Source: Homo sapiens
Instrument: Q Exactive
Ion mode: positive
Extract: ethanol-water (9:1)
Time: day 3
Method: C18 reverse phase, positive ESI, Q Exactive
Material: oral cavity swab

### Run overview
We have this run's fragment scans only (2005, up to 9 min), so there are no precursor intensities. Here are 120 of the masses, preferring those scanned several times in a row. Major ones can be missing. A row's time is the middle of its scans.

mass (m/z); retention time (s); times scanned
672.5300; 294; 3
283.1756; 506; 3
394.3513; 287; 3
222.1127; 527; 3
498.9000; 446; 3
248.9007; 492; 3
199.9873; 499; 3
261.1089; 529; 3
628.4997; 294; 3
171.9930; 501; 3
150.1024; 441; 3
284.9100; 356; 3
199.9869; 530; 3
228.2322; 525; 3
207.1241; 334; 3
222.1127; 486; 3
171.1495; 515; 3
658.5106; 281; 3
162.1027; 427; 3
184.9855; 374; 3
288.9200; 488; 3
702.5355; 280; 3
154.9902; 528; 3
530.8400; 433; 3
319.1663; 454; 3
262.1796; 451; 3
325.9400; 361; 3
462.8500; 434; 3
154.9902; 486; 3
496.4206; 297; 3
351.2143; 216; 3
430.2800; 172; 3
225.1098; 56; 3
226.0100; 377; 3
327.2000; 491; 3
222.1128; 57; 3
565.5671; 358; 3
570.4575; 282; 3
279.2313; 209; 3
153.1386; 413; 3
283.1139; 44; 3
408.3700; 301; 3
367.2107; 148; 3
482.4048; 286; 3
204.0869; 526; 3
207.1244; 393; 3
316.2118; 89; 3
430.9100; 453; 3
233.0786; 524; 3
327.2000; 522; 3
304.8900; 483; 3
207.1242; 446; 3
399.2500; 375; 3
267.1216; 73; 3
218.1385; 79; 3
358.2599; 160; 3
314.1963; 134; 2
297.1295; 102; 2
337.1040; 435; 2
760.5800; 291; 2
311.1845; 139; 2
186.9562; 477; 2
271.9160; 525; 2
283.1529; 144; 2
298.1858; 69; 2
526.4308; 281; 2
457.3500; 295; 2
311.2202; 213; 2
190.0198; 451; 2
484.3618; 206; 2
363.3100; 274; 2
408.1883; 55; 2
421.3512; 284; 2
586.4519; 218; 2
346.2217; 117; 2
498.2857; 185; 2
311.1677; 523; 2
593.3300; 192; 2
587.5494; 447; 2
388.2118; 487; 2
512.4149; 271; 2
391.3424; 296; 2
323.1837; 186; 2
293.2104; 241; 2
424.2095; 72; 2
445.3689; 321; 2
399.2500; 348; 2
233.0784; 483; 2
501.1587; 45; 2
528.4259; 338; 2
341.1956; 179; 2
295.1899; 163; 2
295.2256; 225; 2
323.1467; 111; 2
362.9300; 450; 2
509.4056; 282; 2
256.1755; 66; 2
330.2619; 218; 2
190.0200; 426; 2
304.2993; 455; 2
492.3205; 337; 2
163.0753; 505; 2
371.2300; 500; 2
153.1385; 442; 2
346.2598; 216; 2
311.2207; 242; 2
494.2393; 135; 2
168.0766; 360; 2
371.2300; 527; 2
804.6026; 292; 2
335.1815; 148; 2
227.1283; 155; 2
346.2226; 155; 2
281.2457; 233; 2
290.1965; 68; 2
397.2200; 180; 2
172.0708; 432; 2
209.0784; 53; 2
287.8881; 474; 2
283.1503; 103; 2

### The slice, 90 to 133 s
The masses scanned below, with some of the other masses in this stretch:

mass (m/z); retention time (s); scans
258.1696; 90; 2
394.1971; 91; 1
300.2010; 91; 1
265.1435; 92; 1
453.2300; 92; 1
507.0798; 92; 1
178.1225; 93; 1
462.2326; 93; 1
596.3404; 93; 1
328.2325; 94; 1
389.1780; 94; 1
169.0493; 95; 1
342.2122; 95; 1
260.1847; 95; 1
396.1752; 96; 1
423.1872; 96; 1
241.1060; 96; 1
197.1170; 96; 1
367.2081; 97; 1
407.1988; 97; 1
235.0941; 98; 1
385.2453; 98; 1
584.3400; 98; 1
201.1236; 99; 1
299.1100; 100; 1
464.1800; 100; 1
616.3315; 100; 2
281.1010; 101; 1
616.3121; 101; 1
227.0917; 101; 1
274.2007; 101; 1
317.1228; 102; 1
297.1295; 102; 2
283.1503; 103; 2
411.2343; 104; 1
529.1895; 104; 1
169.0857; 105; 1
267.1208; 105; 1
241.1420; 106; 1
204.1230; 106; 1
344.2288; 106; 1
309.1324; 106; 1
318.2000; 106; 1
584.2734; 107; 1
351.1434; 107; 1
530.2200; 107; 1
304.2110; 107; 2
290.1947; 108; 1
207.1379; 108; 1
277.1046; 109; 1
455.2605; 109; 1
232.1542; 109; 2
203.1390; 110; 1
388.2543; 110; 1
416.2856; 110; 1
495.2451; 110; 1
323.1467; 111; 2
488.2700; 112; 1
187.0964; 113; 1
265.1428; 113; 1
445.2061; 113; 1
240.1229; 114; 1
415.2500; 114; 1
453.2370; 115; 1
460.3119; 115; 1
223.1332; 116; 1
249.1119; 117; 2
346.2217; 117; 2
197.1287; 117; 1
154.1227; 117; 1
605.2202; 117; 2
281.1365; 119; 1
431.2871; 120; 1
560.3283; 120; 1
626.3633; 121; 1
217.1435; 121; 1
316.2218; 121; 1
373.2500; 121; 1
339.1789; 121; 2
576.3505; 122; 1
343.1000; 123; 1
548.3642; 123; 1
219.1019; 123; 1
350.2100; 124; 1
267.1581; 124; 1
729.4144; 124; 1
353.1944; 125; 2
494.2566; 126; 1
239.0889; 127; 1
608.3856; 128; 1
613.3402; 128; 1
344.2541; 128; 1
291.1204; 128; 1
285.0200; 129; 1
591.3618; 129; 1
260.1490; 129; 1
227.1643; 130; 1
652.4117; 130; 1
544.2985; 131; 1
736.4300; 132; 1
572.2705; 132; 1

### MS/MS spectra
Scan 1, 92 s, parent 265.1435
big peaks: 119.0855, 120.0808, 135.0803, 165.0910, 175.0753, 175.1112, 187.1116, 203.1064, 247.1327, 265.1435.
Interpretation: Neutral losses: H2O to 247.1327, C6H10O4 to 119.0855. By mass alone: 120.0808 C8H10N+, 119.0855 C9H11+. Often a marker: 120.0808 (phenylalanine immonium); isomers are possible.

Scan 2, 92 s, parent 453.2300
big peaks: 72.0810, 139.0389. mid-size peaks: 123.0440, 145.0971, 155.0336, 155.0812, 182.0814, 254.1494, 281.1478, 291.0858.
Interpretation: By mass alone: 145.0971 C6H13N2O2+, 72.0810 C4H10N+.

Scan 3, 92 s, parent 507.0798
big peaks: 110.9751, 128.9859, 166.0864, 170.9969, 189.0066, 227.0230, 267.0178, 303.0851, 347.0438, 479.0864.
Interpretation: Likely metal adduct ion.

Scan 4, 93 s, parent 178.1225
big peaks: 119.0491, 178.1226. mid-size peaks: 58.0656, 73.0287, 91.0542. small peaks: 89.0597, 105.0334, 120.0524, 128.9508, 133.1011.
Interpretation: C11H16NO+; most likely C11H16NO as [M]+. No structure assigned.
Peaks: 58.0656: C3H8N+ | 91.0542: C7H7+ (C4H9NO lost) | 105.0334: C7H5O+ (C4H11N lost) | 119.0491: C8H7O+ (C3H9N lost) | 133.1011: C10H13+ (CH3NO lost) | 178.1226: C11H16NO+ (precursor)
Chance of each structure for C11H16NO [M]+: trimethyl(phenacyl)azanium, C[N+](C)(C)CC(=O)c1ccccc1: 0.51 | not listed: 0.49

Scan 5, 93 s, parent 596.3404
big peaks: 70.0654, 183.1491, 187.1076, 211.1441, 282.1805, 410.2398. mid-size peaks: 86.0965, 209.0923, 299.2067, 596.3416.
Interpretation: Best ion formula, uncertain: C27H46N7O8+.
Peaks: 70.0654: C4H8N+ | 86.0965: C5H12N+ | 183.1491: C10H19N2O+ | 187.1076: C8H15N2O3+ | 209.0923: C10H13N2O3+ | 211.1441: C11H19N2O2+ | 282.1805: C14H24N3O3+ | 299.2067: C14H27N4O3+ | 410.2398: C19H32N5O5+ | 596.3416: C27H46N7O8+ (precursor)
Chance of each structure for C27H45N7O8 [M+H]+: CCC(C)C(NC(=O)C1CCCN1)C(=O)NC(CC(=O)O)C(=O)N1CCCC1C(=O)NCC(=O)NC(C(N)=O)C(C)C: 0.21 | not listed: 0.79

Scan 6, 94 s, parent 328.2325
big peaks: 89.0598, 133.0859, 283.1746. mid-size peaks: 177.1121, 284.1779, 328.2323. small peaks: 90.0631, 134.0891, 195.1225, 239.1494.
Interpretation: [M+NH4]+ of C14H30O7; best candidate, uncertain: CCOCCOCCOCCOCCOCCOCCO. Likely class: Organooxygen compounds.
Peaks: 89.0598: C4H9O2+ | 133.0859: C6H13O3+ | 177.1121: C8H17O4+ | 239.1494: C10H23O6+ (C4H11NO lost) | 283.1746: C12H27O7+ (C2H7N lost) | 328.2323: C14H34NO7+ (precursor)
Chance of each structure for C14H30O7 [M+NH4]+: CCOCCOCCOCCOCCOCCOCCO: 0.63 | not listed: 0.37

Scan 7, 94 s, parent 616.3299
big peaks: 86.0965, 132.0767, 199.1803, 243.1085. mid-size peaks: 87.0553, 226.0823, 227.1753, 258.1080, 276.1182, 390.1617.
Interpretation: By mass alone: 87.0553 C3H7N2O+, 86.0965 C5H12N+.

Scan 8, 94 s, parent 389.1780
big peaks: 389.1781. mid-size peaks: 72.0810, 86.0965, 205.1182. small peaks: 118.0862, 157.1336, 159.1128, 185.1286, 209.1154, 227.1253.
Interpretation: Neutral losses: C6H10O5 to 227.1253, C6H12O6 to 209.1154. By mass alone: 118.0862 C5H12NO2+, 86.0965 C5H12N+, 72.0810 C4H10N+. Often a marker: 86.0965 (leucine or isoleucine immonium); isomers are possible.

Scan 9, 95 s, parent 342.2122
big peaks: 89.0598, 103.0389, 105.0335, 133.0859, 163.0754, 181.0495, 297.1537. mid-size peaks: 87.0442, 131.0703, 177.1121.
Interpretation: C14H32NO8+; most likely C14H28O8 as [M+NH4]+. No structure assigned.
Peaks: 87.0442: C4H7O2+ | 89.0598: C4H9O2+ | 103.0389: C4H7O3+ | 105.0335: C7H5O+ | 131.0703: C6H11O3+ | 133.0859: C6H13O3+ | 163.0754: C10H11O2+ | 177.1121: C8H17O4+ | 181.0495: C9H9O4+ | 297.1537: C12H25O8+ (C2H7N lost)
Chance of each structure for C14H28O8 [M+NH4]+: CCOC(=O)COCCOCCOCCOCCOCCO: 0.12 | not listed: 0.88

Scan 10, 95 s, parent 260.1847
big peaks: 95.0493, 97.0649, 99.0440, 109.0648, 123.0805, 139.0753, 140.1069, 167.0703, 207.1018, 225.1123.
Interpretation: Composition C13H26NO4+; not identified further. This scan alone may not settle the call.
Peaks: 95.0493: C6H7O+ | 97.0649: C6H9O+ | 99.0440: C5H7O2+ | 109.0648: C7H9O+ | 123.0805: C8H11O+ | 139.0753: C8H11O2+

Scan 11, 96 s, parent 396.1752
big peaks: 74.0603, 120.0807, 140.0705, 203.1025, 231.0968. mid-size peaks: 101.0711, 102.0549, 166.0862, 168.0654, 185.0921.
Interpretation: [M+H]+ of C18H25N3O7; a weak lead is Thr-Glu-Phe, CC(O)C(N)C(=O)NC(CCC(=O)O)C(=O)NC(Cc1ccccc1)C(=O)O or something close to it.
Peaks: 74.0603: C3H8NO+ | 101.0711: C4H9N2O+ | 102.0549: C4H8NO2+ | 120.0807: C8H10N+ | 140.0705: C7H10NO2+ | 166.0862: C9H12NO2+ | 168.0654: C8H10NO3+ | 185.0921: C8H13N2O3+ | 203.1025: C8H15N2O4+ | 231.0968: C9H15N2O5+

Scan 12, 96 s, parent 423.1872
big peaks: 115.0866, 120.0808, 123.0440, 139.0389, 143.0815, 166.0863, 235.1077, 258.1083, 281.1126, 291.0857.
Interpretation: C19H27N4O7+; most likely C19H26N4O7 as [M+H]+. No structure assigned.
Peaks: 115.0866: C5H11N2O+ | 120.0808: C8H10N+ | 123.0440: C7H7O2+ | 139.0389: C7H7O3+ | 143.0815: C6H11N2O2+ | 166.0863: C9H12NO2+ | 235.1077: C12H15N2O3+ | 258.1083: C10H16N3O5+ | 281.1126: C13H17N2O5+ | 291.0857: C15H15O6+
Chance of each structure for C19H26N4O7 [M+H]+: CC(N)C(=O)NC(C)C(=O)NC(CC(=O)O)C(=O)NC(Cc1ccccc1)C(=O)O (in silico): 0.25 | not listed: 0.75

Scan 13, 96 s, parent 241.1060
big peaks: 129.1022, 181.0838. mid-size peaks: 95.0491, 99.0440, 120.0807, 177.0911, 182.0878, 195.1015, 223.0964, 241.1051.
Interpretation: Neutral losses: H2O to 223.0964, CH2O2 to 195.1015, C2H4O2 to 181.0838, CH2O2 + H2O to 177.0911. By mass alone: 120.0807 C8H10N+.

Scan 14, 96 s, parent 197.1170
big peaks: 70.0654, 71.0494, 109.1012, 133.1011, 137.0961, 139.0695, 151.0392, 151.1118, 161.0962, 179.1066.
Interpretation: Neutral losses: H2O to 179.1066, 2 H2O to 161.0962, C2H4O2 to 137.0961, CH2O2 + H2O to 133.1011. By mass alone: 133.1011 C10H13+, 109.1012 C8H13+, 71.0494 C4H7O+.

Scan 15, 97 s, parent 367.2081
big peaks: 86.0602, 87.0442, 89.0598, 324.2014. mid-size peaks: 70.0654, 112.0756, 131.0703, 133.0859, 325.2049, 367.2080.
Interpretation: Neutral losses: HNCO to 324.2014. By mass alone: 89.0598 C4H9O2+, 87.0442 C4H7O2+, 86.0602 C4H8NO+, 70.0654 C4H8N+. Often a marker: 89.0598 (polyethylene glycol unit), 70.0654 (proline immonium); isomers are possible.

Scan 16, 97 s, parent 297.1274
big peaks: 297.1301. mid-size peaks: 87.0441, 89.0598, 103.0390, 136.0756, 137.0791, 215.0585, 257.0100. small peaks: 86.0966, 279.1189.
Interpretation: Tentative formulas, best first: C10H21N2O8+, score 0.14. By mass alone: 103.0390 C4H7O3+, 89.0598 C4H9O2+, 87.0441 C4H7O2+, 86.0966 C5H12N+. Often a marker: 89.0598 (polyethylene glycol unit), 86.0966 (leucine or isoleucine immonium); isomers are possible.

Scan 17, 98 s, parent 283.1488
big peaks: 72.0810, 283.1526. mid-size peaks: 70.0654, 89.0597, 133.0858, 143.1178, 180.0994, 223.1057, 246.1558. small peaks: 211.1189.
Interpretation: Tentative formulas, best first: C10H23N2O7+, score 0.10. By mass alone: 89.0597 C4H9O2+, 72.0810 C4H10N+, 70.0654 C4H8N+. Often a marker: 89.0597 (polyethylene glycol unit), 70.0654 (proline immonium); isomers are possible.

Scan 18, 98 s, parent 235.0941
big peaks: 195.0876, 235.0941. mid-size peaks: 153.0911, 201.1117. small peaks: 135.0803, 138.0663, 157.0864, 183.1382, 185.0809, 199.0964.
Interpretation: Best ion formula, uncertain: C11H16NaO4+. This scan alone may not settle the call.

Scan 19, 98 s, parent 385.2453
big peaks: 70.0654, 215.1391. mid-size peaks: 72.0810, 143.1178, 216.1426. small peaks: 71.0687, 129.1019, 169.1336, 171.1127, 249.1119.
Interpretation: C18H33N4O5+; most likely C18H32N4O5 as [M+H]+. No structure assigned. Likely class: Polypeptides.
Peaks: 70.0654: C4H8N+ | 72.0810: C4H10N+ | 143.1178: C7H15N2O+ | 215.1391: C10H19N2O3+
Chance of each structure for C18H32N4O5 [M+H]+: CCC(C)C(NC(=O)CN)C(=O)N1CCCC1C(=O)NC(C(=O)O)C(C)C (in silico): 0.13 | CC(C)CC(NC(=O)CN)C(=O)N1CCCC1C(=O)NC(C(=O)O)C(C)C (in silico): 0.05 | not listed: 0.82

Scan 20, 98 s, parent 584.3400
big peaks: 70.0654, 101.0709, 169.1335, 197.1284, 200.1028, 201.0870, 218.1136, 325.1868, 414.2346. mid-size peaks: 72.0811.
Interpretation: C26H46N7O8+; most likely C26H45N7O8 as [M+H]+. No structure assigned.
Peaks: 70.0654: C4H8N+ | 72.0811: C4H10N+ | 101.0709: C4H9N2O+ | 169.1335: C9H17N2O+ | 197.1284: C10H17N2O2+ | 200.1028: C8H14N3O3+ | 201.0870: C8H13N2O4+ | 414.2346: C18H32N5O6+

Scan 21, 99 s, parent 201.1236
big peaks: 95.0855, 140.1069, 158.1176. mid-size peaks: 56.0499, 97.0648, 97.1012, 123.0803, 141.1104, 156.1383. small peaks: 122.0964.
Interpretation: Composition C9H17N2O3+; not identified further. This scan alone may not settle the call.
Peaks: 56.0499: C3H6N+ | 95.0855: C7H11+ | 97.0648: C6H9O+ | 97.1012: C7H13+ | 122.0964: C8H12N+ (CH5NO3 lost) | 123.0803: C8H11O+ (CH6N2O2 lost) | 140.1069: C8H14NO+ (CH3NO2 lost) | 158.1176: C8H16NO2+ (HNCO lost)

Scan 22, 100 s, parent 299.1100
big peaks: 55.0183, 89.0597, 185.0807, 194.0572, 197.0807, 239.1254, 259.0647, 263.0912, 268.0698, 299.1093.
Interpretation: By mass alone: 89.0597 C4H9O2+, 55.0183 C3H3O+. Often a marker: 89.0597 (polyethylene glycol unit); isomers are possible.

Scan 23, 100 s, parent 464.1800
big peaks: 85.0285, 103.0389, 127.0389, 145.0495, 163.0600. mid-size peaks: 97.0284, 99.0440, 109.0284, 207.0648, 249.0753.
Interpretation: By mass alone: 103.0389 C4H7O3+, 85.0285 C4H5O2+.

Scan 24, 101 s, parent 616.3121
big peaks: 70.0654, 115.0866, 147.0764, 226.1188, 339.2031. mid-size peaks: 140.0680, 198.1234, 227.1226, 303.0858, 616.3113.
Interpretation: Best ion formula, uncertain: C26H46N7O8S+.
Peaks: 70.0654: C4H8N+ | 115.0866: C5H11N2O+ | 147.0764: C5H11N2O3+ | 198.1234: C9H16N3O2+ | 226.1188: C10H16N3O3+ | 616.3113: C26H46N7O8S+ (precursor)
Chance of each structure for C26H45N7O8S [M+H]+: CSCCC(NC(=O)C(CC(C)C)NC(=O)C(CCC(N)=O)NC(=O)C1CCCN1C(=O)C(N)CCC(N)=O)C(=O)O (in silico): 0.11 | not listed: 0.89

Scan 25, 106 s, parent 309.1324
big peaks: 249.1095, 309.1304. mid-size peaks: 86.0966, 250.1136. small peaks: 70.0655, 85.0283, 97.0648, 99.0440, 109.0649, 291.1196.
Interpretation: By mass alone: 109.0649 C7H9O+, 86.0966 C5H12N+, 85.0283 C4H5O2+, 70.0655 C4H8N+. Often a marker: 86.0966 (leucine or isoleucine immonium); isomers are possible.

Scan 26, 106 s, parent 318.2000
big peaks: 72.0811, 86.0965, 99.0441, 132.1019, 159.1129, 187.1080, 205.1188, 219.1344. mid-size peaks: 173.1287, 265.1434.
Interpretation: By mass alone: 86.0965 C5H12N+, 72.0811 C4H10N+. Often a marker: 86.0965 (leucine or isoleucine immonium); isomers are possible.

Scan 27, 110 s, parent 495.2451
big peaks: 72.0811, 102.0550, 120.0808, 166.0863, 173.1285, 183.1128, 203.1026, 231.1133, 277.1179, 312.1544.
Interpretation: C23H35N4O8+; most likely C23H34N4O8 as [M+H]+. No structure assigned.
Peaks: 72.0811: C4H10N+ | 102.0550: C4H8NO2+ | 120.0808: C8H10N+ | 166.0863: C9H12NO2+ | 173.1285: C8H17N2O2+ | 183.1128: C9H15N2O2+ | 203.1026: C8H15N2O4+ | 231.1133: C13H15N2O2+ | 277.1179: C14H17N2O4+ | 312.1544: C14H22N3O5+
Chance of each structure for C23H34N4O8 [M+H]+: CC(C)C(N)C(=O)NC(C(=O)NC(CCC(=O)O)C(=O)NC(Cc1ccccc1)C(=O)O)C(C)O (in silico): 0.19 | not listed: 0.81

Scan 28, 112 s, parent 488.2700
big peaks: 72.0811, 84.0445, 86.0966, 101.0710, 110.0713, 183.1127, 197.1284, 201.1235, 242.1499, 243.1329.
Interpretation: C21H38N5O8+; most likely C21H37N5O8 as [M+H]+. No structure assigned.
Peaks: 72.0811: C4H10N+ | 84.0445: C4H6NO+ | 86.0966: C5H12N+ | 101.0710: C4H9N2O+ | 110.0713: C5H8N3+ | 183.1127: C9H15N2O2+ | 197.1284: C10H17N2O2+ | 201.1235: C9H17N2O3+ | 242.1499: C11H20N3O3+ | 243.1329: C11H19N2O4+

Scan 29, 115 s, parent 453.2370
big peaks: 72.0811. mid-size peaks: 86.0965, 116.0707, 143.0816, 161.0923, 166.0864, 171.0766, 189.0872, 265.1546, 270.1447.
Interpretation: C21H33N4O7+; most likely C21H32N4O7 as [M+H]+. No structure assigned.
Peaks: 72.0811: C4H10N+ | 86.0965: C5H12N+ | 116.0707: C5H10NO2+ | 143.0816: C6H11N2O2+ | 161.0923: C6H13N2O3+ | 166.0864: C9H12NO2+ | 171.0766: C7H11N2O3+ | 189.0872: C7H13N2O4+ | 265.1546: C14H21N2O3+ | 270.1447: C12H20N3O4+
Chance of each structure for C21H32N4O7 [M+H]+: CC(C)C(NC(=O)C(NC(=O)C(N)CO)C(C)O)C(=O)NC(Cc1ccccc1)C(=O)O (in silico): 0.20 | not listed: 0.80

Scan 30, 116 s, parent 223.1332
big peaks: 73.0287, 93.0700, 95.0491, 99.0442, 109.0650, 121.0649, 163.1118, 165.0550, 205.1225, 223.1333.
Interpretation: Composition C13H19O3+; not identified further. This scan alone may not settle the call.
Peaks: 73.0287: C3H5O2+ | 93.0700: C7H9+ | 95.0491: C6H7O+ | 99.0442: C5H7O2+ | 109.0650: C7H9O+ | 121.0649: C8H9O+ | 163.1118: C11H15O+ (C2H4O2 lost) | 165.0550: C9H9O3+ (C4H10 lost) | 205.1225: C13H17O2+ (H2O lost) | 223.1333: C13H19O3+ (precursor)

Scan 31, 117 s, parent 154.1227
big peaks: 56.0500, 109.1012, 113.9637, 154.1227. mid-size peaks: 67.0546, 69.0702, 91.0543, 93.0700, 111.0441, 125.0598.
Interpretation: Composition C9H16NO+; not identified further.
Peaks: 56.0500: C3H6N+ (C6H10O lost) | 67.0546: C5H7+ (C4H9NO lost) | 69.0702: C5H9+ (C4H7NO lost) | 91.0543: C7H7+ | 93.0700: C7H9+ (C2H7NO lost) | 109.1012: C8H13+ (CH3NO lost) | 154.1227: C9H16NO+ (precursor)

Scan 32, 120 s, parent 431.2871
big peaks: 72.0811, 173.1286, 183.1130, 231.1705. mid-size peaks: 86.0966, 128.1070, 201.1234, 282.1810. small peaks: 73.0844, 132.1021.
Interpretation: C20H39N4O6+; most likely C20H38N4O6 as [M+H]+. No structure assigned.
Peaks: 72.0811: C4H10N+ | 86.0966: C5H12N+ | 128.1070: C7H14NO+ | 132.1021: C6H14NO2+ | 173.1286: C8H17N2O2+ | 183.1130: C9H15N2O2+ | 201.1234: C9H17N2O3+ | 231.1705: C11H23N2O3+ | 282.1810: C14H24N3O3+

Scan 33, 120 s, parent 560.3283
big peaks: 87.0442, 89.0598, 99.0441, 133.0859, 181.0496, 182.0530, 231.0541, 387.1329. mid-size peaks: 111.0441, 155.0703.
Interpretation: C24H50NO13+; most likely C24H46O13 as [M+NH4]+. No structure assigned.
Peaks: 87.0442: C4H7O2+ | 89.0598: C4H9O2+ | 99.0441: C5H7O2+ | 111.0441: C6H7O2+ | 133.0859: C6H13O3+ | 155.0703: C8H11O3+ | 181.0496: C9H9O4+

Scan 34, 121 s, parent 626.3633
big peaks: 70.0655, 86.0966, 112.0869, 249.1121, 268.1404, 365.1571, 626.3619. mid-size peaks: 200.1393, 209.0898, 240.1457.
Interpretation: By mass alone: 86.0966 C5H12N+, 70.0655 C4H8N+. Often a marker: 86.0966 (leucine or isoleucine immonium), 70.0655 (proline immonium); isomers are possible.

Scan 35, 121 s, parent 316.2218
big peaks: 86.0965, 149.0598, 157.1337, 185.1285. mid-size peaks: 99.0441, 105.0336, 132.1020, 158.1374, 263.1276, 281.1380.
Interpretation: C15H30N3O4+; most likely C15H29N3O4 as [M+H]+. No structure assigned.
Peaks: 86.0965: C5H12N+ | 99.0441: C5H7O2+ | 105.0336: C7H5O+ | 132.1020: C6H14NO2+ | 149.0598: C9H9O2+ | 157.1337: C8H17N2O+ | 185.1285: C9H17N2O2+
Chance of each structure for C15H29N3O4 [M+H]+: Ala-Leu-Leu, CC(C)CC(NC(=O)C(CC(C)C)NC(=O)C(C)N)C(=O)O: 0.07 | Ala-Ile-Leu, CCC(C)C(NC(=O)C(C)N)C(=O)NC(CC(C)C)C(=O)O: 0.04 | Ala-Ile-Ile, CCC(C)C(NC(=O)C(NC(=O)C(C)N)C(C)CC)C(=O)O: 0.04 | Ala-Leu-Ile, CCC(C)C(NC(=O)C(CC(C)C)NC(=O)C(C)N)C(=O)O: 0.04 | not listed: 0.81

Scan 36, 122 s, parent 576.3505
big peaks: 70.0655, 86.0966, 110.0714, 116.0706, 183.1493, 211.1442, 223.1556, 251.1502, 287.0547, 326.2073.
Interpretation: C28H46N7O6+; most likely C28H45N7O6 as [M+H]+. No structure assigned. Likely class: Polypeptides.
Peaks: 70.0655: C4H8N+ | 86.0966: C5H12N+ | 110.0714: C5H8N3+ | 116.0706: C5H10NO2+ | 183.1493: C10H19N2O+ | 211.1442: C11H19N2O2+ | 223.1556: C11H19N4O+ | 287.0547: C15H11O6+

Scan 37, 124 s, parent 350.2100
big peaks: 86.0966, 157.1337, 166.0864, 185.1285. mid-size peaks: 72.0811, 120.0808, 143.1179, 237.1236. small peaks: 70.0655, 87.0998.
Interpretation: Likely Ile-Ala-Phe, CCC(C)C(N)C(=O)NC(C)C(=O)NC(Cc1ccccc1)C(=O)O or a close isomer (C18H27N3O4, [M+H]+).
Peaks: 70.0655: C4H8N+ | 72.0811: C4H10N+ | 86.0966: C5H12N+ | 120.0808: C8H10N+ | 143.1179: C7H15N2O+ | 157.1337: C8H17N2O+ | 166.0864: C9H12NO2+ | 185.1285: C9H17N2O2+ | 237.1236: C12H17N2O3+

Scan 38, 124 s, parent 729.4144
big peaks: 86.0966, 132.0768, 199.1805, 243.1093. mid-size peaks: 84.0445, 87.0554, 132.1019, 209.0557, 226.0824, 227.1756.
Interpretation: By mass alone: 87.0554 C3H7N2O+, 86.0966 C5H12N+, 84.0445 C4H6NO+.

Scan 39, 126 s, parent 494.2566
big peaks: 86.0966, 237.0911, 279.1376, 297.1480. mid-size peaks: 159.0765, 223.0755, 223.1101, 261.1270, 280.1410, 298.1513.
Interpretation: By mass alone: 159.0765 C6H11N2O3+, 86.0966 C5H12N+. Often a marker: 86.0966 (leucine or isoleucine immonium); isomers are possible.

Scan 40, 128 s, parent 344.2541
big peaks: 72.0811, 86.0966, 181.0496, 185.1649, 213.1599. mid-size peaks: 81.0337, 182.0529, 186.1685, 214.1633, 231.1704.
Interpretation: C17H34N3O4+; most likely C17H33N3O4 as [M+H]+. No structure assigned. Likely class: Polypeptides.
Peaks: 72.0811: C4H10N+ | 81.0337: C5H5O+ | 86.0966: C5H12N+ | 181.0496: C9H9O4+ | 185.1649: C10H21N2O+ | 213.1599: C11H21N2O2+ | 231.1704: C11H23N2O3+
Chance of each structure for C17H33N3O4 [M+H]+: Val-Ile-Ile, CCC(C)C(NC(=O)C(NC(=O)C(N)C(C)C)C(C)CC)C(=O)O: 0.06 | Val-Ile-Leu, CCC(C)C(NC(=O)C(N)C(C)C)C(=O)NC(CC(C)C)C(=O)O: 0.04 | Val-Leu-Ile, CCC(C)C(NC(=O)C(CC(C)C)NC(=O)C(N)C(C)C)C(=O)O: 0.03 | not listed: 0.87

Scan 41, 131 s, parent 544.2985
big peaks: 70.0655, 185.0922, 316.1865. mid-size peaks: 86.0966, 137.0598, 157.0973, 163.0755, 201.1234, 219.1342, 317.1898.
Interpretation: C24H42N5O9+; most likely C24H41N5O9 as [M+H]+. No structure assigned.
Peaks: 70.0655: C4H8N+ | 86.0966: C5H12N+ | 137.0598: C8H9O2+ | 157.0973: C7H13N2O2+ | 163.0755: C10H11O2+ | 185.0922: C8H13N2O3+ | 201.1234: C9H17N2O3+ | 219.1342: C9H19N2O4+ | 316.1865: C14H26N3O5+

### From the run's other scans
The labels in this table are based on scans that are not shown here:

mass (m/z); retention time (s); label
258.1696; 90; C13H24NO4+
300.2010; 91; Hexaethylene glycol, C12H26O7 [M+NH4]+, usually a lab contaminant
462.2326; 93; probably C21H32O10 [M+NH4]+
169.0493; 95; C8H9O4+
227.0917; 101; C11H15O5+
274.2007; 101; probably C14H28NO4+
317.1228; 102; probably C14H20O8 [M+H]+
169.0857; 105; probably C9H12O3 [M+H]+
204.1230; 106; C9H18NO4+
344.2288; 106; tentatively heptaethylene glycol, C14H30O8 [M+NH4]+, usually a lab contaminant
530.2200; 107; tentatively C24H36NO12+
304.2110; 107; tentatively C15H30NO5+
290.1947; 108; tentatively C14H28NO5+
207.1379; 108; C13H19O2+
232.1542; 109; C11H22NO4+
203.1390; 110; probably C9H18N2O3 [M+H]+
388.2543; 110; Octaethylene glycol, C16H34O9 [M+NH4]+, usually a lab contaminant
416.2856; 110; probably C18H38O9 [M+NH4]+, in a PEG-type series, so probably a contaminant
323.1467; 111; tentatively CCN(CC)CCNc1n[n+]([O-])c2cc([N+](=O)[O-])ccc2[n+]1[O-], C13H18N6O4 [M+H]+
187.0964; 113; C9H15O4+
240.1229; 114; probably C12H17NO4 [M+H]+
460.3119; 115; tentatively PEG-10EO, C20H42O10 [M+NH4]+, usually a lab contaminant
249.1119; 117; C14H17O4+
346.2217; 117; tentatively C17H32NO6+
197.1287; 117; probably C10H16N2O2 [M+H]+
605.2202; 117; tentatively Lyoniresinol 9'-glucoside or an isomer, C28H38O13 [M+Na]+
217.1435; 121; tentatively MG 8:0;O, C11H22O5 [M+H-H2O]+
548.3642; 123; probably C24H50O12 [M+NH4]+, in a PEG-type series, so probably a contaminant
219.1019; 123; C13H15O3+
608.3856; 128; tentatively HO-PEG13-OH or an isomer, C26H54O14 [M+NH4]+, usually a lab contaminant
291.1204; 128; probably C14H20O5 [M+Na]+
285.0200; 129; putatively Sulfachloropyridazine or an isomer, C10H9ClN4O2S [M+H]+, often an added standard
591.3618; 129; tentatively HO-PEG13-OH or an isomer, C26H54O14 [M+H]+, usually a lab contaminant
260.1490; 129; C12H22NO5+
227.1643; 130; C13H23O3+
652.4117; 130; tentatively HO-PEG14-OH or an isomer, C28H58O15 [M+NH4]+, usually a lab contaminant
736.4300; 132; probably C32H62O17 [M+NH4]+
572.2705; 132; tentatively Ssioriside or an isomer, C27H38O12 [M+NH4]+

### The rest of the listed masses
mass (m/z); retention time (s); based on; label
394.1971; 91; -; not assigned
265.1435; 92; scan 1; not assigned
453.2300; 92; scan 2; not assigned
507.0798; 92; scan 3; probably a metal adduct ion
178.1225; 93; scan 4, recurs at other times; probably C11H16NO [M]+ (perhaps background, or a peak's tail)
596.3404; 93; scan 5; tentatively C27H46N7O8+
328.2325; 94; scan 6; tentatively CCOCCOCCOCCOCCOCCOCCO, C14H30O7 [M+NH4]+, usually a lab contaminant
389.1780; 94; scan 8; not assigned
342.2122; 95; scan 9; probably C14H28O8 [M+NH4]+
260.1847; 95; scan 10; probably C13H26NO4+
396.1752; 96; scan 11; tentatively Thr-Glu-Phe or an isomer, C18H25N3O7 [M+H]+
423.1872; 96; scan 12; probably C19H26N4O7 [M+H]+
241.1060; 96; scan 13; not assigned
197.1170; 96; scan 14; not assigned
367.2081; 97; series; likely an ethoxylated polymer, in a series with steps of C2H4O
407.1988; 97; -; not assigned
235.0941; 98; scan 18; tentatively C11H16NaO4+
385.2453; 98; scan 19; probably C18H32N4O5 [M+H]+
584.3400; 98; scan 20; probably C26H45N7O8 [M+H]+
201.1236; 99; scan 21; probably C9H17N2O3+
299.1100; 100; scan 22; not assigned
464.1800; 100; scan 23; not assigned
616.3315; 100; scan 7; not assigned
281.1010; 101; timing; probably [M+H-2H2O]+ of the molecule that gives 317.1228 (C14H20O8)
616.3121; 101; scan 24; tentatively C26H46N7O8S+
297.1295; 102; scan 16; not assigned
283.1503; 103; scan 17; not assigned
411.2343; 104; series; likely an ethoxylated polymer, in a series with steps of C2H4O
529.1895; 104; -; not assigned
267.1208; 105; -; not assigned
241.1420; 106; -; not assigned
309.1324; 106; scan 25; not assigned
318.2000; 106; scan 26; not assigned
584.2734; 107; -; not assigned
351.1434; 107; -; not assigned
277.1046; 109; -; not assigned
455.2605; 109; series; likely an ethoxylated polymer, in a series with steps of C2H4O
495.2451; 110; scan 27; probably C23H34N4O8 [M+H]+
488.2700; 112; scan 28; probably C21H37N5O8 [M+H]+
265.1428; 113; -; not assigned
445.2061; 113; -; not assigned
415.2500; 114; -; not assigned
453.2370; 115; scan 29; probably C21H32N4O7 [M+H]+
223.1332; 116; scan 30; probably C13H19O3+
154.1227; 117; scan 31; C9H16NO+
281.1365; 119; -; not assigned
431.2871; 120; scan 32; probably C20H38N4O6 [M+H]+
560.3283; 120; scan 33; probably C24H46O13 [M+NH4]+, in a PEG-type series, so probably a contaminant
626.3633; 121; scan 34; not assigned
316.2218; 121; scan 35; probably C15H29N3O4 [M+H]+
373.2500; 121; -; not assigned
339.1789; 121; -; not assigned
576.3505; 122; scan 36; probably C28H45N7O6 [M+H]+
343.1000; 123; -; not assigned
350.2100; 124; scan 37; likely Ile-Ala-Phe or an isomer, C18H27N3O4 [M+H]+
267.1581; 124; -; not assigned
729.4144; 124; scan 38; not assigned
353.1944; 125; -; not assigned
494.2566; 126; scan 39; not assigned
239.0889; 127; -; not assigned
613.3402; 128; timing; probably [M+Na]+ of the molecule that gives 608.3856 (tentatively HO-PEG13-OH or an isomer), usually a lab contaminant
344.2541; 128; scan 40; probably C17H33N3O4 [M+H]+
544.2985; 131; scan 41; probably C24H41N5O9 [M+H]+

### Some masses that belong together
- At 102 s, 2 masses probably come from one molecule, C14H20O8: 317.1228 [M+H]+ and 281.1010 [M+H-2H2O]+.
- At 128 s, 2 masses probably come from one molecule, tentatively HO-PEG13-OH or an isomer (C26H54O14), usually a lab contaminant: 608.3856 [M+NH4]+ and 613.3402 [M+Na]+.